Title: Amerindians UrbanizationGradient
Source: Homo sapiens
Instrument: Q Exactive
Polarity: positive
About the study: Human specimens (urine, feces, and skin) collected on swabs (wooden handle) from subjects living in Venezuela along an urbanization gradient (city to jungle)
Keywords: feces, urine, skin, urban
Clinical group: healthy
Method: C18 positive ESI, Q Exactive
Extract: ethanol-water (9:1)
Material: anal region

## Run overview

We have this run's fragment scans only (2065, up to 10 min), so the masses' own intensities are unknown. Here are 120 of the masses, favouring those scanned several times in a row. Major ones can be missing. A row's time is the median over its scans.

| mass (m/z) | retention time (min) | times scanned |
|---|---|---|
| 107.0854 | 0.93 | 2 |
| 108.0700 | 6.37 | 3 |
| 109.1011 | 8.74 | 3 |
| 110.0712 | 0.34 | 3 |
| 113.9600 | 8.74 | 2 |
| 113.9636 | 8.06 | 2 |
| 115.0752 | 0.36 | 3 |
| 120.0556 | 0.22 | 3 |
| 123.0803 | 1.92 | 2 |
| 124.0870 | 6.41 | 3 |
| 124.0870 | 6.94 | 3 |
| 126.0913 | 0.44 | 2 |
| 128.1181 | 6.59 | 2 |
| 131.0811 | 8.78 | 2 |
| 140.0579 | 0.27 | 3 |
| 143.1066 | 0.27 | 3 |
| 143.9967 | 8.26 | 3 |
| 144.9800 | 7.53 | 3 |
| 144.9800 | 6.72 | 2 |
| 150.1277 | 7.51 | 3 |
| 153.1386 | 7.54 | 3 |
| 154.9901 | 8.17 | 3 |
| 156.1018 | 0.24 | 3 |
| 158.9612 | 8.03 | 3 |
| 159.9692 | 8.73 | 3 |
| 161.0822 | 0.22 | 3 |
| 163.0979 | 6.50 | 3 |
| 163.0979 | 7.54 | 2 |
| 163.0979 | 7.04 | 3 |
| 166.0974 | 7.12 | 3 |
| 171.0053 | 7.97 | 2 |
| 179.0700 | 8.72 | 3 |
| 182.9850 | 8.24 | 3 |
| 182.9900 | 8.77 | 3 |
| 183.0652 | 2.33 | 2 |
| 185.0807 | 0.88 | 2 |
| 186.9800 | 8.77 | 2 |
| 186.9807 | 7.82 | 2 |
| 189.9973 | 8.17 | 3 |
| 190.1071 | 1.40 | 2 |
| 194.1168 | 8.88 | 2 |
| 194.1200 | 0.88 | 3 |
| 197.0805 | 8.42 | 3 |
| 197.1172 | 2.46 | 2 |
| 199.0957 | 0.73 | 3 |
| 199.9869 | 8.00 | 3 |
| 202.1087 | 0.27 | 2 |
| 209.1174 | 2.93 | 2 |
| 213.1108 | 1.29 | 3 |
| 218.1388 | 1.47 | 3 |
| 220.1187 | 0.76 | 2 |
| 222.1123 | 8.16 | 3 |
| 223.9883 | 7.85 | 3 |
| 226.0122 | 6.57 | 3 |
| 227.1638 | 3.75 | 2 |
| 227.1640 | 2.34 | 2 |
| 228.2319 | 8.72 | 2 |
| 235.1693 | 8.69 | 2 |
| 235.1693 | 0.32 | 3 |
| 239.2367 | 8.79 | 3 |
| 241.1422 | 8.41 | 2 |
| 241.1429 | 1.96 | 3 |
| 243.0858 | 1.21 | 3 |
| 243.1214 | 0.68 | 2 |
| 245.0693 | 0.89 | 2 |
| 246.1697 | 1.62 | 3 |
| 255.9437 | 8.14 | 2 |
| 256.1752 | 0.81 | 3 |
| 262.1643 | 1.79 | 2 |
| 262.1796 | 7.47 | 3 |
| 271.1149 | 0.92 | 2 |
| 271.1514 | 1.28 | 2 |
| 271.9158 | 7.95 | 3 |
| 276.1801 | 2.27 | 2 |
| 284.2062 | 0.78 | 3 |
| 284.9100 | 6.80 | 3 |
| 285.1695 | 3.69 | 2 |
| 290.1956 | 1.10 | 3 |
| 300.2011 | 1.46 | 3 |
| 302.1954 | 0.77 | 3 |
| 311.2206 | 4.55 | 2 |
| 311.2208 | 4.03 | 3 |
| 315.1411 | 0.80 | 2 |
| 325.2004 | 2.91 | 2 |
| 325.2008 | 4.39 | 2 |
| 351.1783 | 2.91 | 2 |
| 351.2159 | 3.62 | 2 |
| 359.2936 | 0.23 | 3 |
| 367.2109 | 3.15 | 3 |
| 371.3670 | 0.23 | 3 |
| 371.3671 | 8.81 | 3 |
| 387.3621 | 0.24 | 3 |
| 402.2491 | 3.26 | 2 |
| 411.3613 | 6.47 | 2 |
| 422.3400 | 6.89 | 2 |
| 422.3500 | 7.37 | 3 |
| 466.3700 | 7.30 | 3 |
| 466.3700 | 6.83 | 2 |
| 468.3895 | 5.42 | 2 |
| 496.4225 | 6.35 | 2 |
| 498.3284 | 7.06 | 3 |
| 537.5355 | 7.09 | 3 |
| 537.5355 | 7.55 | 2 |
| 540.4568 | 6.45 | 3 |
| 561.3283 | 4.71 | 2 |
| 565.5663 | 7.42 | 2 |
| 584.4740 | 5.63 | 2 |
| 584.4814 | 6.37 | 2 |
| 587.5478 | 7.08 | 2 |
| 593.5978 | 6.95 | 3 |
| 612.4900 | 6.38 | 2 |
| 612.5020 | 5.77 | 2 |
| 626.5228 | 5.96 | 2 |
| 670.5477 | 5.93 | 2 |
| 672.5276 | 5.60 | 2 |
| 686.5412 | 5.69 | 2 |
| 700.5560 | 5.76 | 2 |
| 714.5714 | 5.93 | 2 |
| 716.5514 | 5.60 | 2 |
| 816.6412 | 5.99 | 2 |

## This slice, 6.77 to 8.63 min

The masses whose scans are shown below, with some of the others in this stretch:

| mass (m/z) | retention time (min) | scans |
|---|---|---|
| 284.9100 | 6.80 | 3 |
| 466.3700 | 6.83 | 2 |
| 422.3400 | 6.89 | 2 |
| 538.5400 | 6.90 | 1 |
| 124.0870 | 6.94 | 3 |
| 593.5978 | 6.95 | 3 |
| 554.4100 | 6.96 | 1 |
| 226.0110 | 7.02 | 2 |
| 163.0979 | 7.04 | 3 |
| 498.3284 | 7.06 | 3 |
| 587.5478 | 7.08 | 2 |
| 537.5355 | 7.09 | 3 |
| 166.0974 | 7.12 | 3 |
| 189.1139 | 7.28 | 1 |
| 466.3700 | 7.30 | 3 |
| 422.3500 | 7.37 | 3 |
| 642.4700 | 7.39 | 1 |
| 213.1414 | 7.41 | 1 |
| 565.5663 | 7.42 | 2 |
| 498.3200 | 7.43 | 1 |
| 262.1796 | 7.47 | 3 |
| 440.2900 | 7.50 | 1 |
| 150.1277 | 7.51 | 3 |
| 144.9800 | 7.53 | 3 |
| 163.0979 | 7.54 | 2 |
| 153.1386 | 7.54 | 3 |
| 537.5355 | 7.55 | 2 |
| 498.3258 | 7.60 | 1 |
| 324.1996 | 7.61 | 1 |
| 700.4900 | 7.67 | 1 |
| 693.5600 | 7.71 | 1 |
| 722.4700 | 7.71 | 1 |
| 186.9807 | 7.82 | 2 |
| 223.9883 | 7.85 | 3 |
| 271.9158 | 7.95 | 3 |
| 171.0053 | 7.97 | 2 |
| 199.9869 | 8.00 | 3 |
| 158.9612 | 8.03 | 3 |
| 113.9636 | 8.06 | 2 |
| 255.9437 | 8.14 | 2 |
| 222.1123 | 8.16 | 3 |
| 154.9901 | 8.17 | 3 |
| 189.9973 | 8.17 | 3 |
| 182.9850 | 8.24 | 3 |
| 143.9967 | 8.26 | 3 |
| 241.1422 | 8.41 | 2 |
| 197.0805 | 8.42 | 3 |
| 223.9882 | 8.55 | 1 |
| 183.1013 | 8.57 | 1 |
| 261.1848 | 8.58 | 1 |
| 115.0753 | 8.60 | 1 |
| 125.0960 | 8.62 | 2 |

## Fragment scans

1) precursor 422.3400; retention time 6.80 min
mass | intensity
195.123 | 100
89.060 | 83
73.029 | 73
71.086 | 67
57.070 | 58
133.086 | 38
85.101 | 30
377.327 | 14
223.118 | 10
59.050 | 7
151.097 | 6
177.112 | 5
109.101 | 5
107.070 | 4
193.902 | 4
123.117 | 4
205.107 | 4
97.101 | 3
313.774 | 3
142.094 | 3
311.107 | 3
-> By mass alone: 133.086 C6H13O3+, 89.060 C4H9O2+, 85.101 C6H13+, 73.029 C3H5O2+, 71.086 C5H11+, 59.050 C3H7O+, 57.070 C4H9+. No confident formula. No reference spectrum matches.

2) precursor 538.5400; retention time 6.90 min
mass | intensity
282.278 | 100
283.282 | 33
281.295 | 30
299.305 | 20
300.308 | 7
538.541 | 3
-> [M+H]+ of C34H68N2O2; a weak lead is N-[2-(hexadecanoylamino)ethyl]hexadecanamide, CCCCCCCCCCCCCCCC(=O)NCCNC(=O)CCCCCCCCCCCCCCC or something close to it. The selected precursor is its M+1 isotope peak. Confidence 0.58.

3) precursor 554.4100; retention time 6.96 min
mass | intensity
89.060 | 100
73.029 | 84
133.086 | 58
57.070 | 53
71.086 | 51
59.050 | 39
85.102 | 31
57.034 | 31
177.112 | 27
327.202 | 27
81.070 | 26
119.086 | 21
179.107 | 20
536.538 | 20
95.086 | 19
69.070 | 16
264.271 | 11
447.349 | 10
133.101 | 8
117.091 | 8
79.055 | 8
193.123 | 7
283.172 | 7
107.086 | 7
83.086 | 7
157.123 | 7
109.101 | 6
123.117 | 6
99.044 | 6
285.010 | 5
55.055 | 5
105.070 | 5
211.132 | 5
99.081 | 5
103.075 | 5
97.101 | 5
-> By mass alone: 157.123 C9H17O2+, 133.101 C10H13+, 133.086 C6H13O3+, 123.117 C9H15+, 119.086 C9H11+, 117.091 C6H13O2+, 109.101 C8H13+, 107.086 C8H11+, 105.070 C8H9+, 95.086 C7H11+, 89.060 C4H9O2+, 85.102 C6H13+, 83.086 C6H11+, 81.070 C6H9+, 79.055 C6H7+, 73.029 C3H5O2+, 71.086 C5H11+, 69.070 C5H9+, 59.050 C3H7O+, 57.070 C4H9+, 57.034 C3H5O+, 55.055 C4H7+. No confident formula. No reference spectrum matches.

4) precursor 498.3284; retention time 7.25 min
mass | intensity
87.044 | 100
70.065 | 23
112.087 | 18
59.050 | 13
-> Best ion formula, uncertain: C23H48NO10+. This scan alone may not settle the call. Confidence 0.77.
Peaks: 59.050 C3H7O+ | 87.044 C4H7O2+

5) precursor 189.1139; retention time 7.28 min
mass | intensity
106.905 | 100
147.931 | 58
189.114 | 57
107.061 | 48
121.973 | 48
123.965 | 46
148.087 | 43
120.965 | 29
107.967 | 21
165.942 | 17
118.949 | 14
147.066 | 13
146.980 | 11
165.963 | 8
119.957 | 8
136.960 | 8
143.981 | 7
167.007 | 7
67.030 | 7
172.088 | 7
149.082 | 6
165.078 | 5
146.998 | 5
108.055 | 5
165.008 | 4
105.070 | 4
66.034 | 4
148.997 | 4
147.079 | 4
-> Best ion formula, uncertain: C10H13N4+. This spectrum alone may not be enough to confirm it. Some main peaks are unassigned, so the spectrum may be mixed.

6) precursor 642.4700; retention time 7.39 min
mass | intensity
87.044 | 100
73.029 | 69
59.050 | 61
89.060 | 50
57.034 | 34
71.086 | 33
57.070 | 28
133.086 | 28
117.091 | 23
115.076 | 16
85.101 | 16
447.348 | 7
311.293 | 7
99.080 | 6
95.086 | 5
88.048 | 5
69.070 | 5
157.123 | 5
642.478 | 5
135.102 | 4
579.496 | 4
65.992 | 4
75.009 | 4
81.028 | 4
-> By mass alone: 115.076 C6H11O2+, 95.086 C7H11+, 89.060 C4H9O2+, 87.044 C4H7O2+, 85.101 C6H13+, 73.029 C3H5O2+, 71.086 C5H11+, 69.070 C5H9+, 59.050 C3H7O+, 57.070 C4H9+, 57.034 C3H5O+. No confident formula. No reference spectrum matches.

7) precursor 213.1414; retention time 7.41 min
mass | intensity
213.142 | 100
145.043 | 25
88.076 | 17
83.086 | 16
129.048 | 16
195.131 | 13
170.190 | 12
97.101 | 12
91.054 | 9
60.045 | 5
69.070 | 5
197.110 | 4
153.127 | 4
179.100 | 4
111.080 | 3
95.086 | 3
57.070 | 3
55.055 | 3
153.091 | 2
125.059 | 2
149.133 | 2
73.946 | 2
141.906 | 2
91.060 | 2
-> Precursor loses H2O to 195.131. By mass alone: 149.133 C11H17+, 97.101 C7H13+, 95.086 C7H11+, 83.086 C6H11+, 69.070 C5H9+, 57.070 C4H9+, 55.055 C4H7+. No confident formula. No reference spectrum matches.

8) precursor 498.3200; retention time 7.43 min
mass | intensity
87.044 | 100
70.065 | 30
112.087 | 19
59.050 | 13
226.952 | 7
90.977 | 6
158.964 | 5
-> By mass alone: 112.087 C5H10N3+, 87.044 C4H7O2+, 70.065 C4H8N+, 59.050 C3H7O+. No confident formula. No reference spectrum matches.

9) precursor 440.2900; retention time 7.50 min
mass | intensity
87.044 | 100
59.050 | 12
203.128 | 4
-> By mass alone: 87.044 C4H7O2+, 59.050 C3H7O+. Formula candidates: C24H43NO4P+, score 0.19. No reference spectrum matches.

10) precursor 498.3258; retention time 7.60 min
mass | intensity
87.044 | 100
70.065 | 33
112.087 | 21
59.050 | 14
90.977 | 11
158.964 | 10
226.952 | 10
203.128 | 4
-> Best ion formula, uncertain: C23H48NO10+. Confidence 0.81.
Peaks: 59.050 C3H7O+ | 87.044 C4H7O2+

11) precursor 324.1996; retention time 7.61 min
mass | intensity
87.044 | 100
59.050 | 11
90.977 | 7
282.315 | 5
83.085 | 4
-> Ion C14H30NO7+, likely [M+NH4]+ of C14H26O7; structure open. Confidence 0.74.
Peaks: 59.050 C3H7O+ | 87.044 C4H7O2+

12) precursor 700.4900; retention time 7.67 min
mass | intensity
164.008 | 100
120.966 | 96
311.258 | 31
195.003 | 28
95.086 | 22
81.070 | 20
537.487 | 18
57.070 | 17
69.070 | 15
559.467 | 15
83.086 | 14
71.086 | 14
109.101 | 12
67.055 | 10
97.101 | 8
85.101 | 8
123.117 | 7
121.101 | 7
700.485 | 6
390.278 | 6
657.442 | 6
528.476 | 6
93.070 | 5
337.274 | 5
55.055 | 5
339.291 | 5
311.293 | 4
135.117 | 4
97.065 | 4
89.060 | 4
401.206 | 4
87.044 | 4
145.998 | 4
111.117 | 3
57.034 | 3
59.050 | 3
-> Ion C36H72NNaO8P+, likely [M+Na]+ of C36H72NO8P; structure open. Confidence 0.85. Likely class: Glycerophospholipids. This scan alone may not settle the call.
Peaks: 55.055 C4H7+ | 57.070 C4H9+ | 67.055 C5H7+ | 69.070 C5H9+ | 71.086 C5H11+ | 81.070 C6H9+ | 83.086 C6H11+ | 85.101 C6H13+ | 93.070 C7H9+ | 95.086 C7H11+ | 97.101 C7H13+ | 109.101 C8H13+ | 123.117 C9H15+ | 135.117 C10H15+ | 164.008 C2H8NNaO4P+ | 195.003 C3H9NaO6P+ | 311.258 C19H35O3+ | 311.293 C20H39O2+ | 337.274 C21H37O3+ | 339.291 C21H39O3+ | 390.278 C20H41NO4P+ | 559.467 C34H64NaO4+ | 700.485 C36H72NNaO8P+ precursor

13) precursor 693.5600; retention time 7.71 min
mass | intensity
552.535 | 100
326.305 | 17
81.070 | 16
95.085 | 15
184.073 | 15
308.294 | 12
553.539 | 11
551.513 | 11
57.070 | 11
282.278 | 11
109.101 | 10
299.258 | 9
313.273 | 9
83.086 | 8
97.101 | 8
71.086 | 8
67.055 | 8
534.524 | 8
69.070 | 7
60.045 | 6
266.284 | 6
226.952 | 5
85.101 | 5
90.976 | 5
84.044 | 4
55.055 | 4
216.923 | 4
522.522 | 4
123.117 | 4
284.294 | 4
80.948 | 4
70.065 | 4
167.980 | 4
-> By mass alone: 109.101 C8H13+, 97.101 C7H13+, 95.085 C7H11+, 83.086 C6H11+, 81.070 C6H9+, 71.086 C5H11+, 69.070 C5H9+, 67.055 C5H7+, 60.045 C2H6NO+, 57.070 C4H9+. No confident formula. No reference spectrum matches.

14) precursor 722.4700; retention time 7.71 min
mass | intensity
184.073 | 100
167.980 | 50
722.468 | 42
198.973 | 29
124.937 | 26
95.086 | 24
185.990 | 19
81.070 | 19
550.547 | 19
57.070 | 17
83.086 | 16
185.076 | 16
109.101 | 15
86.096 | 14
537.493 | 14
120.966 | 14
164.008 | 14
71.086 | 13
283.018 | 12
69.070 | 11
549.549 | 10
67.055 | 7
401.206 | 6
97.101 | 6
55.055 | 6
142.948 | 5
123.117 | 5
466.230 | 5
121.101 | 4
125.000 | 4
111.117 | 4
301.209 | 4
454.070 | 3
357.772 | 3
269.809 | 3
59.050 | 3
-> Elutes with scan 12, and the two masses fit one molecule, C36H72NO8P, as [M+Na]+ there and [M+2Na-H]+ here. Going by this scan only: By mass alone: 123.117 C9H15+, 109.101 C8H13+, 97.101 C7H13+, 95.086 C7H11+, 86.096 C5H12N+, 83.086 C6H11+, 81.070 C6H9+, 71.086 C5H11+, 69.070 C5H9+, 67.055 C5H7+, 57.070 C4H9+, 55.055 C4H7+. No confident formula. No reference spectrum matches.

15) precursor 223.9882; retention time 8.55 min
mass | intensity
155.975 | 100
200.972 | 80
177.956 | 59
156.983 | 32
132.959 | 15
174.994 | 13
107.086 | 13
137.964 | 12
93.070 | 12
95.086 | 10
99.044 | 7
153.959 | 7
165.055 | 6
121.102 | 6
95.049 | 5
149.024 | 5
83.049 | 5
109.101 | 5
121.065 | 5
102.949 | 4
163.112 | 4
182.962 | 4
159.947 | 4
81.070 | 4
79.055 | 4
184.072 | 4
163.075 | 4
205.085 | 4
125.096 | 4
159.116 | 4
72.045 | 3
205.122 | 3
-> Likely inorganic or metal-containing ion. Confidence 0.80.

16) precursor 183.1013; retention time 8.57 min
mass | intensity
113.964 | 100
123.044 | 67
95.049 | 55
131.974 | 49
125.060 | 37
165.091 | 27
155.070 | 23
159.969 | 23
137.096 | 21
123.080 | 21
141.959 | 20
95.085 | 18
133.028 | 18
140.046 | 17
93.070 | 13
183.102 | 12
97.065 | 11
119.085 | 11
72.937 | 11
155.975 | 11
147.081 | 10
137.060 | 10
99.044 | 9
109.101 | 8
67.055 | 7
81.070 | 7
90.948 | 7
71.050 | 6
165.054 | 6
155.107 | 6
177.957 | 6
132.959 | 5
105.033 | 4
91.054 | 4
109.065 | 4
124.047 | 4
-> Ion C10H15O3+, likely [M+H]+ of C10H14O3; structure open. Confidence 0.81.
Peaks: 67.055 C5H7+ | 71.050 C4H7O+ | 81.070 C6H9+ | 91.054 C7H7+ loss of C3H8O3 | 93.070 C7H9+ loss of C3H6O3 | 95.049 C6H7O+ loss of C4H8O2 | 95.085 C7H11+ loss of C3H4O3 | 97.065 C6H9O+ loss of C4H6O2 | 99.044 C5H7O2+ loss of C5H8O | 105.033 C7H5O+ | 109.101 C8H13+ loss of C2H2O3 | 119.085 C9H11+ loss of CH2O2 + H2O | 123.044 C7H7O2+ loss of C3H8O | 125.060 C7H9O2+ loss of C3H6O | 137.060 C8H9O2+ loss of C2H6O | 137.096 C9H13O+ loss of CH2O2 | 140.046 C7H8O3+• | 147.081 C10H11O+ loss of 2 H2O | 155.070 C8H11O3+ loss of C2H4 | 155.107 C9H15O2+ loss of CO | 165.091 C10H13O2+ loss of H2O | 183.102 C10H15O3+ precursor

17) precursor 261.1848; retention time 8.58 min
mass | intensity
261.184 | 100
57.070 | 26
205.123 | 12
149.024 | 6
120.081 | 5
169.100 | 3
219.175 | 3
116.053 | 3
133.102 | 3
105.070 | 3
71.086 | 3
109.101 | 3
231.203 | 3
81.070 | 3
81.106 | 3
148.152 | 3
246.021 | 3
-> Precursor loses C2H2O to 219.175, C4H8 to 205.123. Formula candidates: C17H25O2+, score 0.60. Under C17H25O2+: assigned product ions: 219.175 C15H23O+, 205.123 C13H17O2+, 133.102 C10H13+, 109.101 C8H13+, 105.070 C8H9+, 81.070 C6H9+, 71.086 C5H11+, 57.070 C4H9+. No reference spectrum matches.

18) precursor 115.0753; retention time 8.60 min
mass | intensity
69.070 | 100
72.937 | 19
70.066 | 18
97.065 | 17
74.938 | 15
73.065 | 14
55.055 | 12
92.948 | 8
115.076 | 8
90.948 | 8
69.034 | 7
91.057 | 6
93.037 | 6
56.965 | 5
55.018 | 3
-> Precursor loses H2O to 97.065, C2H2O to 73.065, CH2O2 to 69.070, C2H4O2 to 55.055. By mass alone: 73.065 C4H9O+, 70.066 C4H8N+, 69.070 C5H9+, 69.034 C4H5O+, 55.055 C4H7+. No confident formula. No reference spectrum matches.

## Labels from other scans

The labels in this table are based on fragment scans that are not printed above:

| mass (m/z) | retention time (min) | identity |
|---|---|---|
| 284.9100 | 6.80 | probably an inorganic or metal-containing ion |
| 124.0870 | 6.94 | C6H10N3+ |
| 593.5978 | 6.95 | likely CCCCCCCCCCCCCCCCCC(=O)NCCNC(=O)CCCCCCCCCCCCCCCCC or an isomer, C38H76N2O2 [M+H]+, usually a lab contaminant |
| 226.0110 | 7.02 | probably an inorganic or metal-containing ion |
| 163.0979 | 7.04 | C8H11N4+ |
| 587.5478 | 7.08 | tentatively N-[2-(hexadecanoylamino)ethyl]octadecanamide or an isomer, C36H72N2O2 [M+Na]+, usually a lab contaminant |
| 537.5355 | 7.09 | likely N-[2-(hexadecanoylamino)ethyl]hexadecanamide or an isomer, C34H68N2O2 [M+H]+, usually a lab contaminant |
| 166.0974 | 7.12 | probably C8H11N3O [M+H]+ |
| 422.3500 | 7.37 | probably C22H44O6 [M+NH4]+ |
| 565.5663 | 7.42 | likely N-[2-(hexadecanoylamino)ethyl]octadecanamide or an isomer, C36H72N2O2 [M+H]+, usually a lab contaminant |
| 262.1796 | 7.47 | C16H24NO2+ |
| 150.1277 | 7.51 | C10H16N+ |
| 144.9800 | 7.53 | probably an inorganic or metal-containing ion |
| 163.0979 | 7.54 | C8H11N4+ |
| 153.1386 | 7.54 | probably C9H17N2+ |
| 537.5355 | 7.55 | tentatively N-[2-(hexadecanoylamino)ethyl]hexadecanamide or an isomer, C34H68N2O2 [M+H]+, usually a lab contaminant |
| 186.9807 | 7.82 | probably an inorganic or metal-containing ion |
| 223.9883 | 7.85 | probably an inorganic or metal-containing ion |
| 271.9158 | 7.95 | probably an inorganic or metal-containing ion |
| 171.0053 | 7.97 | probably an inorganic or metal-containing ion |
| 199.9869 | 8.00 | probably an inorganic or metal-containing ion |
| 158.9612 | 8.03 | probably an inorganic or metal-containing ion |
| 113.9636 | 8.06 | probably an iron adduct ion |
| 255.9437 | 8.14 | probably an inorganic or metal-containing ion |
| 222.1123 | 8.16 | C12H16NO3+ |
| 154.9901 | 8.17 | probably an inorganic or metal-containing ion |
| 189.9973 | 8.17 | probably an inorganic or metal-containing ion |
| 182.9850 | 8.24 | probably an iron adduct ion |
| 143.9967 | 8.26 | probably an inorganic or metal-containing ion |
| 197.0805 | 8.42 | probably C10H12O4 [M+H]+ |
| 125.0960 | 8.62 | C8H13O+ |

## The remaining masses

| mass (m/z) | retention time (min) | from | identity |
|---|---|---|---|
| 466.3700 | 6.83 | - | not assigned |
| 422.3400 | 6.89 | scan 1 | not assigned |
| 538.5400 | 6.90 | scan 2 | perhaps an isotope peak of C34H69N2O2+ |
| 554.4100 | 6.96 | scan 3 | not assigned |
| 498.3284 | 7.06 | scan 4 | tentatively C23H48NO10+ |
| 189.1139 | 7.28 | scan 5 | tentatively C10H13N4+ (the spectrum may be mixed) |
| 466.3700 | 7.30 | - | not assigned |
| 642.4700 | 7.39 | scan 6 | not assigned |
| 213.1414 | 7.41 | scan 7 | not assigned |
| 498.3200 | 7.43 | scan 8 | not assigned |
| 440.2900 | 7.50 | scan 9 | not assigned |
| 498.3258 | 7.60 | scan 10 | tentatively C23H48NO10+ |
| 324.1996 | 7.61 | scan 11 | probably C14H26O7 [M+NH4]+ |
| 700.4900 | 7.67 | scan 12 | probably C36H72NO8P [M+Na]+ |
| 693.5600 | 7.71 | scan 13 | not assigned |
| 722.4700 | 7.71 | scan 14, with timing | probably [M+2Na-H]+ of the molecule that gives 700.4900 (C36H72NO8P) |
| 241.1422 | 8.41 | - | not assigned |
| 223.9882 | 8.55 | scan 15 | probably an inorganic or metal-containing ion |
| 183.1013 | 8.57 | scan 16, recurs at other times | probably C10H14O3 [M+H]+ (perhaps background, or a peak's tail) |
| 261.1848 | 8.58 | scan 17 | not assigned |
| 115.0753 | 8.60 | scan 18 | not assigned |

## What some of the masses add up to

- At 7.67 min, 2 masses probably come from one molecule, C36H72NO8P: 700.4900 [M+Na]+ and 722.4700 [M+2Na-H]+.